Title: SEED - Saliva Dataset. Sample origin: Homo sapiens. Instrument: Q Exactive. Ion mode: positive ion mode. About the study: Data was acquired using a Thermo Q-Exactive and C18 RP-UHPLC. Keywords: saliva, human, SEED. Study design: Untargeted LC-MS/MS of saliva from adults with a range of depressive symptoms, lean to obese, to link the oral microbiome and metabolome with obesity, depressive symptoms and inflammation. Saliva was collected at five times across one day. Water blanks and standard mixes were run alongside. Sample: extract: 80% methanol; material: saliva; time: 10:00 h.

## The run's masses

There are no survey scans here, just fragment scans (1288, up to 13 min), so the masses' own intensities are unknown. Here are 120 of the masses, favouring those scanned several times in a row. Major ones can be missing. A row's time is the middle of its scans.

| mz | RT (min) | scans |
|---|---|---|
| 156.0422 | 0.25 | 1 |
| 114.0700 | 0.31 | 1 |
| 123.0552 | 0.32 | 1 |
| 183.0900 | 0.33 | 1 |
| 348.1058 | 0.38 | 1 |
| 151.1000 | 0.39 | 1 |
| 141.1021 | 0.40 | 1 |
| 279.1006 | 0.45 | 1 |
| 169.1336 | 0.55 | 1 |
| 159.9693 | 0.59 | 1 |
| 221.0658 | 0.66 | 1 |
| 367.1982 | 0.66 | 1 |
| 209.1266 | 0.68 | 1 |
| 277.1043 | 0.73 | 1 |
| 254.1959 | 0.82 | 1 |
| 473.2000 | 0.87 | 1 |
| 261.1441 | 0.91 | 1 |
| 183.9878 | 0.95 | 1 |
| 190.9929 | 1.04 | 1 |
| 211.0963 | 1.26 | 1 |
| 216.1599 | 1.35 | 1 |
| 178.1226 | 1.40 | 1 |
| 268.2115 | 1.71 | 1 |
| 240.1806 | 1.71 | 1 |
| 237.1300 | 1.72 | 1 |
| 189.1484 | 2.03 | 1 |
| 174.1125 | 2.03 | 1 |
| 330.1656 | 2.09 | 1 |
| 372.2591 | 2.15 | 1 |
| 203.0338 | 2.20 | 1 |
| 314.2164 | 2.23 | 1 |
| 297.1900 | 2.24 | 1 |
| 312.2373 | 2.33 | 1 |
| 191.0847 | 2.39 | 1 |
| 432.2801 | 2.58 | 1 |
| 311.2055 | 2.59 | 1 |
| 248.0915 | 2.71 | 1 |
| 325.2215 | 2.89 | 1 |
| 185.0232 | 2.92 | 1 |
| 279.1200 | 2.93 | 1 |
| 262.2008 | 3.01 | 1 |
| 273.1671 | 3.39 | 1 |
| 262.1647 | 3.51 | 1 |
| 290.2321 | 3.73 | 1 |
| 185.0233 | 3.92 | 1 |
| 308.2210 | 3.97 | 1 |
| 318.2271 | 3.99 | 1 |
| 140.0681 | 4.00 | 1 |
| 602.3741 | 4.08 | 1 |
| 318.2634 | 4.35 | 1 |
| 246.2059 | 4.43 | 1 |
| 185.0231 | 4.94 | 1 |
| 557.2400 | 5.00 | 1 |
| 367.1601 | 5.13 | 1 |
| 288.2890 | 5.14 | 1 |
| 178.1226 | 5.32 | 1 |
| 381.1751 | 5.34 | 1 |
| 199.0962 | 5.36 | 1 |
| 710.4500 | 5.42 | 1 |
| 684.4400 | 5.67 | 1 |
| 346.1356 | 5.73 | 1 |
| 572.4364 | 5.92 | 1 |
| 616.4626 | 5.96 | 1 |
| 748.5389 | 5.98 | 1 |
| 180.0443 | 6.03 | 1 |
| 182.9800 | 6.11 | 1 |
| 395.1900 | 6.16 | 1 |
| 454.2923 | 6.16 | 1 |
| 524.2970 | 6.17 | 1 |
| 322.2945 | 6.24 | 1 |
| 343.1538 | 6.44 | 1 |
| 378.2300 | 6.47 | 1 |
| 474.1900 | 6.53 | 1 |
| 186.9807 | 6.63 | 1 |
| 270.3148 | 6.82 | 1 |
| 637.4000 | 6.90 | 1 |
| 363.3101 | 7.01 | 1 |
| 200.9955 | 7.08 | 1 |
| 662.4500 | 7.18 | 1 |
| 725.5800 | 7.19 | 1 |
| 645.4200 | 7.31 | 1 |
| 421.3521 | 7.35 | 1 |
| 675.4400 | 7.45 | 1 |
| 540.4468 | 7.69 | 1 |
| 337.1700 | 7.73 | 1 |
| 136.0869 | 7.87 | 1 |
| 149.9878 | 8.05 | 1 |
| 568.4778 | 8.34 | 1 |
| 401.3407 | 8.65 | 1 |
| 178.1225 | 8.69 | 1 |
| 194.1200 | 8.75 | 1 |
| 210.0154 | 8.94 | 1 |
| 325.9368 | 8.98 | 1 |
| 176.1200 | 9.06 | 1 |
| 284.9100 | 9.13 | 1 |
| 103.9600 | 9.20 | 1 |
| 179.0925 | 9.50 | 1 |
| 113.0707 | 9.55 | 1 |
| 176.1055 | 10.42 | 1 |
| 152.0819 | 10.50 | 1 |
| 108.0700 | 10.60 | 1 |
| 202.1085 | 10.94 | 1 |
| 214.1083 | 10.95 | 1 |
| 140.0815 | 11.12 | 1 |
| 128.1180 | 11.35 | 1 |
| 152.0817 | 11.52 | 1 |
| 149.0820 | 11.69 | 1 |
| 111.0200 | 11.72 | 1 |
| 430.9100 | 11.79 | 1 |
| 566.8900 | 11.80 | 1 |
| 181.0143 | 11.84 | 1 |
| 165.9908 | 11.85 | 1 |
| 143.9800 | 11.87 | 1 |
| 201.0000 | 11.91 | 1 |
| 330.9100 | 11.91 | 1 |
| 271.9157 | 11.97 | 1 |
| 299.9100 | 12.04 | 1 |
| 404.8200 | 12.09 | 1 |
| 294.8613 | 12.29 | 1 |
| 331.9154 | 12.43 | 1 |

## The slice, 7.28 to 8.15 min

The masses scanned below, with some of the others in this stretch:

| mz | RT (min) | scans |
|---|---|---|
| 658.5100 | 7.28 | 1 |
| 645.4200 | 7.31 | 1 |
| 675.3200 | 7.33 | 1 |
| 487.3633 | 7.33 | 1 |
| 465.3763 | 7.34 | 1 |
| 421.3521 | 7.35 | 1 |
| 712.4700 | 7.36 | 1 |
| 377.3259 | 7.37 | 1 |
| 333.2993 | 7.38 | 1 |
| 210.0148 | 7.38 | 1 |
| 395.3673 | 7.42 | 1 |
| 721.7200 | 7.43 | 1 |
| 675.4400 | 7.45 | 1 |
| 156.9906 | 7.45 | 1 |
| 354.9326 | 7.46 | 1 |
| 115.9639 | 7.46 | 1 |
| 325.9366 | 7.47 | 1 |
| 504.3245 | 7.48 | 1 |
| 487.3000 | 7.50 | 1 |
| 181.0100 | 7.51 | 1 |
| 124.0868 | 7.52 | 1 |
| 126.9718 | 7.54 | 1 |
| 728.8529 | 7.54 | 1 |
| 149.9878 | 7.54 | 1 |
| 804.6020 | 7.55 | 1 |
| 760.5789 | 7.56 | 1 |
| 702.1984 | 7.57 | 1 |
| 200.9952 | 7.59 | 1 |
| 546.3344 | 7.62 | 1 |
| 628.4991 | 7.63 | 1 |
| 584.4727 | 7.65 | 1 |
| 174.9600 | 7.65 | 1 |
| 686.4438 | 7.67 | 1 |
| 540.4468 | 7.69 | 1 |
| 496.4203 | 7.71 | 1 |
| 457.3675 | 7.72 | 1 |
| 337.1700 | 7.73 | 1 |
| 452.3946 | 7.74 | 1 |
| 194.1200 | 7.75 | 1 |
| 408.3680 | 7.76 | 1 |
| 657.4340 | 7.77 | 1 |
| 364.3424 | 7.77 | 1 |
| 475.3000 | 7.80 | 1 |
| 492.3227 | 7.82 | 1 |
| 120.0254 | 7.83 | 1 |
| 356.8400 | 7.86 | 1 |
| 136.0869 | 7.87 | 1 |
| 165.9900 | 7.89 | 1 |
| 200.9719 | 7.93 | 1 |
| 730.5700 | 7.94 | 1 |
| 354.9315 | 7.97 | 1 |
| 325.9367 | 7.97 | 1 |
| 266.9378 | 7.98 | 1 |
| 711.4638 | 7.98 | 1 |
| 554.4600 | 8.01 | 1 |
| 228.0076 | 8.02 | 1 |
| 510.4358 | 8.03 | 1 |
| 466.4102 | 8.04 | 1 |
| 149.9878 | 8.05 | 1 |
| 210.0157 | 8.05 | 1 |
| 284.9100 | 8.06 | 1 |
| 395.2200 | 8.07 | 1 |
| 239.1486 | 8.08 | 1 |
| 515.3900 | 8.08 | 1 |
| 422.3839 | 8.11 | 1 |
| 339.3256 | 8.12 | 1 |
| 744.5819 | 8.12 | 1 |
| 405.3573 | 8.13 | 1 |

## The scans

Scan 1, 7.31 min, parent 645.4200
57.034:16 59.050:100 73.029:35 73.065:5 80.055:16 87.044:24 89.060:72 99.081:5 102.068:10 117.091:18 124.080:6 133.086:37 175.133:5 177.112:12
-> Ranked ion formulas (unconfirmed): C34H61O11+ 0.49. By mass alone: 133.086 C6H13O3+, 117.091 C6H13O2+, 89.060 C4H9O2+, 87.044 C4H7O2+, 73.029 C3H5O2+, 59.050 C3H7O+, 57.034 C3H5O+. Often a marker: 133.086 (polyethylene glycol unit), 89.060 (polyethylene glycol unit); isomers are possible.

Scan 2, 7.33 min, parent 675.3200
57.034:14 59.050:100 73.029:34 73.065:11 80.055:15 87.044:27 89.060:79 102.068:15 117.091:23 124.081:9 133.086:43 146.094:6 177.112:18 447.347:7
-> Ranked ion formulas (unconfirmed): C32H51O15+ 0.63. If right, neutral C32H50O15, [M+H]+. If C32H51O15+: assigned ions: 447.347 C28H47O4+, 177.112 C8H17O4+, 133.086 C6H13O3+, 117.091 C6H13O2+, 89.060 C4H9O2+, 87.044 C4H7O2+, 73.065 C4H9O+, 73.029 C3H5O2+, 59.050 C3H7O+, 57.034 C3H5O+.

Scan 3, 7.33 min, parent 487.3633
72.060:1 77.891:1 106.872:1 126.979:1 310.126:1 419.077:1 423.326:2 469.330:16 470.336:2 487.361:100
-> Ion formula C25H52NaO7+; adduct and structure open. This ion alone may not settle the call.

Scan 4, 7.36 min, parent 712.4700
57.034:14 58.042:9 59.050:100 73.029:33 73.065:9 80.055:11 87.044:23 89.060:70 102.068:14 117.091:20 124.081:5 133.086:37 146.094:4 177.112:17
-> By mass alone: 89.060 C4H9O2+, 87.044 C4H7O2+, 73.065 C4H9O+, 73.029 C3H5O2+, 59.050 C3H7O+, 57.034 C3H5O+. Often a marker: 89.060 (polyethylene glycol unit); isomers are possible.

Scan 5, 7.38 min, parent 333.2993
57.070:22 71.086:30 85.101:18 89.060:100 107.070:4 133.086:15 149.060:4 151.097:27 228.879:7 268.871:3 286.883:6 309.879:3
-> [M+H]+ of C19H40O4; a weak lead is 2-[2-(2-tridecoxyethoxy)ethoxy]ethanol, CCCCCCCCCCCCCOCCOCCOCCO or something close to it. Confidence 0.64.
Peak formulas, by exact mass:
  151.097: C6H15O4+ (C13H26 lost)
  107.070: C4H11O3+
  85.101: C6H13+
  71.086: C5H11+
  57.070: C4H9+

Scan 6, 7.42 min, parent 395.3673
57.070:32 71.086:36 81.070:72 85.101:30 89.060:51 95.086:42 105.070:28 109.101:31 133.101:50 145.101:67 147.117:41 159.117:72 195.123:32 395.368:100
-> Tentative composition C29H47+. Confidence 0.57.
Peak formulas, by exact mass:
  395.368: C29H47+ precursor
  159.117: C12H15+
  147.117: C11H15+
  145.101: C11H13+
  133.101: C10H13+
  109.101: C8H13+
  105.070: C8H9+
  95.086: C7H11+
  85.101: C6H13+
  81.070: C6H9+
  71.086: C5H11+
  57.070: C4H9+

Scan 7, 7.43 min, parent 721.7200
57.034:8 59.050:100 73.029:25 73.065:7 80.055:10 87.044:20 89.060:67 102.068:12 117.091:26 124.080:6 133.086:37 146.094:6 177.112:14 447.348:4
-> By mass alone: 89.060 C4H9O2+, 87.044 C4H7O2+, 73.065 C4H9O+, 73.029 C3H5O2+, 59.050 C3H7O+, 57.034 C3H5O+. Often a marker: 89.060 (polyethylene glycol unit); isomers are possible.

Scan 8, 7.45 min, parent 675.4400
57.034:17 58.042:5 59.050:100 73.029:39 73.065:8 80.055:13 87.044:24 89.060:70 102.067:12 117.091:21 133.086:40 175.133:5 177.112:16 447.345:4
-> By mass alone: 89.060 C4H9O2+, 87.044 C4H7O2+, 73.065 C4H9O+, 73.029 C3H5O2+, 59.050 C3H7O+, 57.034 C3H5O+. Often a marker: 89.060 (polyethylene glycol unit); isomers are possible.

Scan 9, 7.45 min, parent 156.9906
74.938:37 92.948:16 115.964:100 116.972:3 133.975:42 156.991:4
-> Likely inorganic or metal-containing ion. Confidence 0.80.

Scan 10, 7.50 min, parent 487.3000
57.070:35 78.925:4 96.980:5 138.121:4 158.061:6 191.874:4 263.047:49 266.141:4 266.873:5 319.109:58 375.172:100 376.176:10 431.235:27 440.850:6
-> [M+H]+ of C29H43O4P; best candidate, uncertain: CC(C)(C)c1cc2c(c(C(C)(C)C)c1)OP(=O)(O)Oc1c(cc(C(C)(C)C)cc1C(C)(C)C)C2. Confidence 0.52. Class: Organic phosphoric acids and derivatives.
Peak formulas, by exact mass:
  431.235: C25H36O4P+ (C4H8 lost)
  375.172: C21H28O4P+ (C8H16 lost)
  319.109: C17H20O4P+ (C12H24 lost)
  263.047: C13H12O4P+
  57.070: C4H9+
Ranked candidates for C29H43O4P [M+H]+:
  CC(C)(C)c1cc2c(c(C(C)(C)C)c1)OP(=O)(O)Oc1c(cc(C(C)(C)C)cc1C(C)(C)C)C2, p=0.52
  CC(C)(C)c1ccc2c(C(C)(C)C)c1Cc1c(C(C)(C)C)ccc(c1C(C)(C)C)OP(=O)(O)O2, p=0.04
  COP1(=O)Oc2c(cc(C(C)(C)C)cc2C(C)(C)C)-c2cc(C(C)(C)C)cc(C(C)(C)C)c2O1, p=0.04
  CC(C)(C)c1cc2c(c(C(C)(C)C)c1)Cc1c(cc(C(C)(C)C)cc1C(C)(C)C)OP(=O)(O)O2, p=0.04
  something else, p=0.36

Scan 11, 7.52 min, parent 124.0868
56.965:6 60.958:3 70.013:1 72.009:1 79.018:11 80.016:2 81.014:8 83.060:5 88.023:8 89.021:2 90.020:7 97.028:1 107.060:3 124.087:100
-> Ion formula C6H10N3+; adduct and structure open.

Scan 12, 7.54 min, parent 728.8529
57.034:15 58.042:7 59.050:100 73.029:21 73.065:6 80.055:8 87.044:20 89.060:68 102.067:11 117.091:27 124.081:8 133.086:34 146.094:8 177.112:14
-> By mass alone: 89.060 C4H9O2+, 87.044 C4H7O2+, 73.065 C4H9O+, 73.029 C3H5O2+, 59.050 C3H7O+, 57.034 C3H5O+. Often a marker: 89.060 (polyethylene glycol unit); isomers are possible.

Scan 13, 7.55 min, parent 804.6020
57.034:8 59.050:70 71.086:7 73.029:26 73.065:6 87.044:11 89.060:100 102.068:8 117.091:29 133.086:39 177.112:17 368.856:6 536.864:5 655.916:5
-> Tentative composition C40H86NO14+. Confidence 0.74.
Peak formulas, by exact mass:
  177.112: C8H17O4+
  133.086: C6H13O3+
  117.091: C6H13O2+
  89.060: C4H9O2+
  87.044: C4H7O2+
  73.065: C4H9O+
  73.029: C3H5O2+
  71.086: C5H11+
  59.050: C3H7O+
  57.034: C3H5O+
Ranked candidates for C40H82O14 [M+NH4]+:
  CCCCCCCCCCOCC(C)OCC(C)OCC(C)OCC(C)OCCOCCOCCOCCOCCOCCOCCOCCOCCO (in silico), p=0.15
  something else, p=0.85

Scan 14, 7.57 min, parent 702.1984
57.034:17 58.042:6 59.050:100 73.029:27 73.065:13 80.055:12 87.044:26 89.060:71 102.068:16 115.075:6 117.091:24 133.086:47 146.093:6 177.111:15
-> Ranked ion formulas (unconfirmed): C40H32NO11+ 0.15. By mass alone: 89.060 C4H9O2+, 87.044 C4H7O2+, 73.029 C3H5O2+, 59.050 C3H7O+, 57.034 C3H5O+. Often a marker: 89.060 (polyethylene glycol unit); isomers are possible.

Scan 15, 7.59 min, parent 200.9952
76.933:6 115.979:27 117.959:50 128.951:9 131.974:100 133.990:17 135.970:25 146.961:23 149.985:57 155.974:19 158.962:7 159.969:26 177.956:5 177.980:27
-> Likely inorganic or metal-containing ion. Confidence 0.80.

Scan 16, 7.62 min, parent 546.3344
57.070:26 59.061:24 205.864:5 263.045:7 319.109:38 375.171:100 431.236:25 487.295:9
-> By mass alone: 59.061 C2H7N2+, 57.070 C4H9+.

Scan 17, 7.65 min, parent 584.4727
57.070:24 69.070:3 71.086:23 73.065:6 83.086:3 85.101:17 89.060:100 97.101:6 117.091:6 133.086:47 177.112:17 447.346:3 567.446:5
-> [M+NH4]+ of C30H62O9; a weak lead is CCCCCCCCCCCCCCOCCOCCOCCOCCOCCOCCOCCOCCO or something close to it. Confidence 0.61.
Peak formulas, by exact mass:
  567.446: C30H63O9+ (NH3 lost)
  177.112: C8H17O4+
  133.086: C6H13O3+
  117.091: C6H13O2+
  97.101: C7H13+
  89.060: C4H9O2+
  85.101: C6H13+
  73.065: C4H9O+
  71.086: C5H11+
  57.070: C4H9+

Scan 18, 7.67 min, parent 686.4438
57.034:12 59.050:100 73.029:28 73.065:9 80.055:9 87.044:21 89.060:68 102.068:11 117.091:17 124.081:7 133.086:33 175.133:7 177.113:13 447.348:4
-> Ranked ion formulas (unconfirmed): C36H64NO11+ 0.15. By mass alone: 89.060 C4H9O2+, 87.044 C4H7O2+, 73.065 C4H9O+, 73.029 C3H5O2+, 59.050 C3H7O+, 57.034 C3H5O+. Often a marker: 89.060 (polyethylene glycol unit); isomers are possible.

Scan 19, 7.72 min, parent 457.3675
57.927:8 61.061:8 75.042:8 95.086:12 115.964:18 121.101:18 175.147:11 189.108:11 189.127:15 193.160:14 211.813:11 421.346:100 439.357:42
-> Tentative composition C30H49O3+. The call may need more than this one scan. Confidence 0.82.
Peak formulas, by exact mass:
  439.357: C30H47O2+ (H2O lost)
  421.346: C30H45O+ (2 H2O lost)
  189.127: C13H17O+
  121.101: C9H13+
  95.086: C7H11+

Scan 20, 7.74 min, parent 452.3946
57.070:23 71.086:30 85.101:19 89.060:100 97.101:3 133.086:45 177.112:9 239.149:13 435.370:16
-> [M+NH4]+ of C24H50O6; a weak lead is CCCCCCCCCCCCCCOCCOCCOCCOCCOCCO or something close to it. Confidence 0.55.
Peak formulas, by exact mass:
  435.370: C24H51O6+ (NH3 lost)
  239.149: C10H23O6+
  85.101: C6H13+
  71.086: C5H11+
  57.070: C4H9+

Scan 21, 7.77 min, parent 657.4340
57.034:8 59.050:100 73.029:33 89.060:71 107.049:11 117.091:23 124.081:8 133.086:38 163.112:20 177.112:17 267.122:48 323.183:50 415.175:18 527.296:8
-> [M+H]+ of C39H60O8; best candidate, uncertain: CC(C)(C)c1cc(CCC(=O)OCC(CO)(CO)COC(=O)CCc2cc(C(C)(C)C)c(O)c(C(C)(C)C)c2)cc(C(C)(C)C)c1O. Confidence 0.67. Class: Benzene and substituted derivatives. This scan alone may not settle the call.
Peak formulas, by exact mass:
  415.175: C23H27O7+
  323.183: C18H27O5+
  267.122: C14H19O5+
  163.112: C11H15O+
  117.091: C6H13O2+
  107.049: C7H7O+
  73.029: C3H5O2+
  59.050: C3H7O+
  57.034: C3H5O+
Ranked candidates for C39H60O8 [M+H]+:
  CC(C)(C)c1cc(CCC(=O)OCC(CO)(CO)COC(=O)CCc2cc(C(C)(C)C)c(O)c(C(C)(C)C)c2)cc(C(C)(C)C)c1O, p=0.67
  something else, p=0.33

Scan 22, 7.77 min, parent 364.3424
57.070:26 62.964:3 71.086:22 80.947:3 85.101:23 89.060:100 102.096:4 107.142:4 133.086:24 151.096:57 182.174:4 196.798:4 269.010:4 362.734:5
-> [M+NH4]+ of C20H42O4; a weak lead is 2-[2-(2-tetradecoxyethoxy)ethoxy]ethanol, CCCCCCCCCCCCCCOCCOCCOCCO or something close to it. Confidence 0.70.
Peak formulas, by exact mass:
  151.096: C6H15O4+
  85.101: C6H13+
  71.086: C5H11+
  57.070: C4H9+

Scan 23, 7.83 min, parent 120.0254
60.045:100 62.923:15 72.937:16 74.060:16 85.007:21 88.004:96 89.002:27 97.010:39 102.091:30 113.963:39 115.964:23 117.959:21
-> Unassigned.

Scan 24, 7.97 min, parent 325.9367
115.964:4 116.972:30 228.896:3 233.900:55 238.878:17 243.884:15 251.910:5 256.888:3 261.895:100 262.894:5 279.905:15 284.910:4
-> Likely inorganic or metal-containing ion. Confidence 0.80.

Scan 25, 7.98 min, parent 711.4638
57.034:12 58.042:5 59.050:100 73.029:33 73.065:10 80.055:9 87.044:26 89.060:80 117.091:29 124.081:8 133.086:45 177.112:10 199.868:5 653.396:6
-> Ranked ion formulas (unconfirmed): C37H68NaO11+ 0.12; C39H67O11+ 0.11. By mass alone: 89.060 C4H9O2+, 87.044 C4H7O2+, 73.065 C4H9O+, 73.029 C3H5O2+, 59.050 C3H7O+, 57.034 C3H5O+. Often a marker: 89.060 (polyethylene glycol unit); isomers are possible.

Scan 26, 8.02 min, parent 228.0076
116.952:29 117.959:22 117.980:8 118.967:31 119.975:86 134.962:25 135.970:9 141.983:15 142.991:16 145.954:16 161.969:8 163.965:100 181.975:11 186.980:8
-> Likely inorganic or metal-containing ion. Confidence 0.80.

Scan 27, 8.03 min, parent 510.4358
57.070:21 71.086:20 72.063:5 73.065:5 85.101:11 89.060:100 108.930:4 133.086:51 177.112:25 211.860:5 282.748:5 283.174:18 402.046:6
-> [M+NH4]+ of C27H56O7; a weak lead is CCCCCCCCCCCCCCCOCCOCCOCCOCCOCCOCCO or something close to it. Confidence 0.65.
Peak formulas, by exact mass:
  283.174: C12H27O7+
  85.101: C6H13+
  73.065: C4H9O+
  71.086: C5H11+
  57.070: C4H9+

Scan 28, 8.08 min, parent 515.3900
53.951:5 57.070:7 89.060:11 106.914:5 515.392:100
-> Comes out with scan 27, and together they fit one molecule, C27H56O7, as [M+NH4]+ there and [M+Na]+ here. The ion is then C27H56NaO7+.
Peak formulas, by exact mass:
  515.392: C27H56NaO7+ precursor
  57.070: C4H9+

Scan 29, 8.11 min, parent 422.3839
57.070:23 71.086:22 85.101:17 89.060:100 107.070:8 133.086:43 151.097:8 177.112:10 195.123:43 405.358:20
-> Likely 2-[2-[2-(2-pentadecoxyethoxy)ethoxy]ethoxy]ethanol, CCCCCCCCCCCCCCCOCCOCCOCCOCCO or a close isomer (C23H48O5, [M+NH4]+). Confidence 0.71.
Peak formulas, by exact mass:
  405.358: C23H49O5+ (NH3 lost)
  195.123: C8H19O5+
  151.097: C6H15O4+
  107.070: C4H11O3+
  85.101: C6H13+
  71.086: C5H11+
  57.070: C4H9+

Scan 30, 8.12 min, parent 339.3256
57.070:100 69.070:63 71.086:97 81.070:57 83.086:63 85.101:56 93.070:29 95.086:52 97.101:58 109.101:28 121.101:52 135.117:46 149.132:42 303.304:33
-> Likely formula C22H44O3 ([M+H-H2O]+, ion C22H43O2+). Confidence 0.83.
Peak formulas, by exact mass:
  303.304: C22H39+ (2 H2O lost)
  149.132: C11H17+
  135.117: C10H15+
  121.101: C9H13+
  109.101: C8H13+
  97.101: C7H13+
  95.086: C7H11+
  93.070: C7H9+
  85.101: C6H13+
  83.086: C6H11+
  81.070: C6H9+
  71.086: C5H11+
  69.070: C5H9+
  57.070: C4H9+

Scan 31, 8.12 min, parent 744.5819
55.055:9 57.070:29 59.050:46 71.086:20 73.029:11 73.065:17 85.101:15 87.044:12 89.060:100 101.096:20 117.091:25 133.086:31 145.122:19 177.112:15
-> Likely formula C38H78O12 ([M+NH4]+, ion C38H82NO12+). Confidence 0.85.
Peak formulas, by exact mass:
  177.112: C8H17O4+
  145.122: C8H17O2+
  133.086: C6H13O3+
  117.091: C6H13O2+
  101.096: C6H13O+
  89.060: C4H9O2+
  87.044: C4H7O2+
  85.101: C6H13+
  73.065: C4H9O+
  73.029: C3H5O2+
  71.086: C5H11+
  59.050: C3H7O+
  57.070: C4H9+
  55.055: C4H7+
Ranked candidates for C38H78O12 [M+NH4]+:
  CCCCCCCCCCCCCCCCOCCOCCOCCOCCOCCOCCOCCOCCOCCOCCOCCO, p=0.50
  something else, p=0.50

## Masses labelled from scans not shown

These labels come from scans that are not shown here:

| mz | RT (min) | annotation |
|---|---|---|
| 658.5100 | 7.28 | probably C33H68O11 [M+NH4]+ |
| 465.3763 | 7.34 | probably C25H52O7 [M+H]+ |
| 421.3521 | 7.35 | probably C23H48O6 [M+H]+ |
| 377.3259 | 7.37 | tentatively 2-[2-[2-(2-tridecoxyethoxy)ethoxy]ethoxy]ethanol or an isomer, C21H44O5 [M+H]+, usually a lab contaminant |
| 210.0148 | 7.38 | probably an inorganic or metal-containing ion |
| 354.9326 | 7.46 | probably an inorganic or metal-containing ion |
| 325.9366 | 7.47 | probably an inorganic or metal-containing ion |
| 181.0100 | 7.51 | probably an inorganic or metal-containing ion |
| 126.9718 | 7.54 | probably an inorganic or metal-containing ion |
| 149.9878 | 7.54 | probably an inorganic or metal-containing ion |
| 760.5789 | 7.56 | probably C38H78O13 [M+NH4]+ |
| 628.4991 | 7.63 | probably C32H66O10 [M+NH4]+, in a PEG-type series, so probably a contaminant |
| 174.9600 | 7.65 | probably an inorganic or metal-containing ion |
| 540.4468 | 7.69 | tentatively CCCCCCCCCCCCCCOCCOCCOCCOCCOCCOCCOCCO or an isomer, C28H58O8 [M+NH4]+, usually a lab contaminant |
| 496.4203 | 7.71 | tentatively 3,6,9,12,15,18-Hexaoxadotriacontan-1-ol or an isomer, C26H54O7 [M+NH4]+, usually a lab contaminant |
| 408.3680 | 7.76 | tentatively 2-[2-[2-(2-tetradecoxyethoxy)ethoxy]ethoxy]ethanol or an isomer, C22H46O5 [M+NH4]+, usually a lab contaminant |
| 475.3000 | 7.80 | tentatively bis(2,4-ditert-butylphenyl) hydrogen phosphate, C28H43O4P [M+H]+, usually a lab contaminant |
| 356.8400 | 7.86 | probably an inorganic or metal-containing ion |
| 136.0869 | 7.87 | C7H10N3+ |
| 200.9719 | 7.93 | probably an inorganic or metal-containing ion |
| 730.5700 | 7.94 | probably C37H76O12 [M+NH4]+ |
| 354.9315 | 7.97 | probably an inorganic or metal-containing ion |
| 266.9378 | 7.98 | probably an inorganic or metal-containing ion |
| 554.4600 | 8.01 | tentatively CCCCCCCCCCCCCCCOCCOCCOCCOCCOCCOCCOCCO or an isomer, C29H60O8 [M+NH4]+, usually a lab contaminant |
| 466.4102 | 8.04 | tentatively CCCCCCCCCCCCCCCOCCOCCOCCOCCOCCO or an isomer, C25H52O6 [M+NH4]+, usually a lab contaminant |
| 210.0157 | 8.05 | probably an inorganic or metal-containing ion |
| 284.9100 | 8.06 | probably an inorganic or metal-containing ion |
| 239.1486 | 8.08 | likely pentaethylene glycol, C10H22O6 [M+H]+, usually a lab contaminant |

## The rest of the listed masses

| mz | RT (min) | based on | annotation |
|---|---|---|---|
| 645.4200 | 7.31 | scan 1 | unknown |
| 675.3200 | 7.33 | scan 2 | unknown |
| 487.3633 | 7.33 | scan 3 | probably C25H52NaO7+ |
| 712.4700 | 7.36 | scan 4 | unknown |
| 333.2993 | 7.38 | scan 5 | tentatively 2-[2-(2-tridecoxyethoxy)ethoxy]ethanol or an isomer, C19H40O4 [M+H]+, usually a lab contaminant |
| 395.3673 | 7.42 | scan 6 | tentatively C29H47+ |
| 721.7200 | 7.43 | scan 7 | unknown |
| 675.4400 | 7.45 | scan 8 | unknown |
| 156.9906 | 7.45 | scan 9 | probably an inorganic or metal-containing ion |
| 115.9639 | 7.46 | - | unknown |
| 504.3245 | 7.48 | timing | probably [M+NH4]+ of the molecule that gives 487.3000 (C29H43O4P), usually a lab contaminant |
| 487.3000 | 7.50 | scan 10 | tentatively CC(C)(C)c1cc2c(c(C(C)(C)C)c1)OP(=O)(O)Oc1c(cc(C(C)(C)C)cc1C(C)(C)C)C2, C29H43O4P [M+H]+, usually a lab contaminant |
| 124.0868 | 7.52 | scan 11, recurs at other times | probably C6H10N3+ (perhaps background, or a peak's tail) |
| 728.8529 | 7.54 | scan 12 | unknown |
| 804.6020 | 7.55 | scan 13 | tentatively C40H86NO14+ |
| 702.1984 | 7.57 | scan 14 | unknown |
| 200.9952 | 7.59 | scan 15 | probably an inorganic or metal-containing ion |
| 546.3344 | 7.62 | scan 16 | unknown |
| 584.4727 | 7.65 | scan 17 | tentatively CCCCCCCCCCCCCCOCCOCCOCCOCCOCCOCCOCCOCCO or an isomer, C30H62O9 [M+NH4]+, usually a lab contaminant |
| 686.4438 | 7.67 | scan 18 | unknown |
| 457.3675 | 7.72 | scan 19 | tentatively C30H49O3+ |
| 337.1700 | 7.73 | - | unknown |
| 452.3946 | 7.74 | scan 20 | tentatively CCCCCCCCCCCCCCOCCOCCOCCOCCOCCO or an isomer, C24H50O6 [M+NH4]+, usually a lab contaminant |
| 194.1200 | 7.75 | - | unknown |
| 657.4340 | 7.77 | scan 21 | tentatively CC(C)(C)c1cc(CCC(=O)OCC(CO)(CO)COC(=O)CCc2cc(C(C)(C)C)c(O)c(C(C)(C)C)c2)cc(C(C)(C)C)c1O, C39H60O8 [M+H]+, usually a lab contaminant |
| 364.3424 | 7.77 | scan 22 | tentatively 2-[2-(2-tetradecoxyethoxy)ethoxy]ethanol or an isomer, C20H42O4 [M+NH4]+, usually a lab contaminant |
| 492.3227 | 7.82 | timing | probably [M+NH4]+ of the molecule that gives 475.3000 (C28H43O4P), usually a lab contaminant |
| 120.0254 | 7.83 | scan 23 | unknown |
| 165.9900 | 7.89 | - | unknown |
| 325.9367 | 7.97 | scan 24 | probably an inorganic or metal-containing ion |
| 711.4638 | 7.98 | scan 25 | unknown |
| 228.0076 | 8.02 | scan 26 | probably an inorganic or metal-containing ion |
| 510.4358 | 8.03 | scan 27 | tentatively CCCCCCCCCCCCCCCOCCOCCOCCOCCOCCOCCO or an isomer, C27H56O7 [M+NH4]+, usually a lab contaminant |
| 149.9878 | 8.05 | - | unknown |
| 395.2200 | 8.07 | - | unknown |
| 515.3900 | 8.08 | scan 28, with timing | probably [M+Na]+ of the molecule that gives 510.4358 (tentatively CCCCCCCCCCCCCCCOCCOCCOCCOCCOCCOCCO or an isomer), usually a lab contaminant |
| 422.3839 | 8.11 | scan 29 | likely 2-[2-[2-(2-pentadecoxyethoxy)ethoxy]ethoxy]ethanol or an isomer, C23H48O5 [M+NH4]+, usually a lab contaminant |
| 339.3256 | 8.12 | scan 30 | probably C22H44O3 [M+H-H2O]+ |
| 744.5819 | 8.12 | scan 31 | probably C38H78O12 [M+NH4]+ |
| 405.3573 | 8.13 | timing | probably [M+H]+ of the molecule that gives 422.3839 (C23H48O5), usually a lab contaminant |

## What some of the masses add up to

- At 7.50 min, 2 masses probably come from one molecule, tentatively CC(C)(C)c1cc2c(c(C(C)(C)C)c1)OP(=O)(O)Oc1c(cc(C(C)(C)C)cc1C(C)(C)C)C2 (C29H43O4P), usually a lab contaminant: 487.3000 [M+H]+ and 504.3245 [M+NH4]+.
- At 7.80 min, 2 masses probably come from one molecule, tentatively bis(2,4-ditert-butylphenyl) hydrogen phosphate (C28H43O4P), usually a lab contaminant: 475.3000 [M+H]+ and 492.3227 [M+NH4]+.
- At 8.03 min, 2 masses probably come from one molecule, tentatively CCCCCCCCCCCCCCCOCCOCCOCCOCCOCCOCCO or an isomer (C27H56O7), usually a lab contaminant: 510.4358 [M+NH4]+ and 515.3900 [M+Na]+.
- At 8.11 min, 2 masses probably come from one molecule, likely 2-[2-[2-(2-pentadecoxyethoxy)ethoxy]ethoxy]ethanol or an isomer (C23H48O5), usually a lab contaminant: 422.3839 [M+NH4]+ and 405.3573 [M+H]+.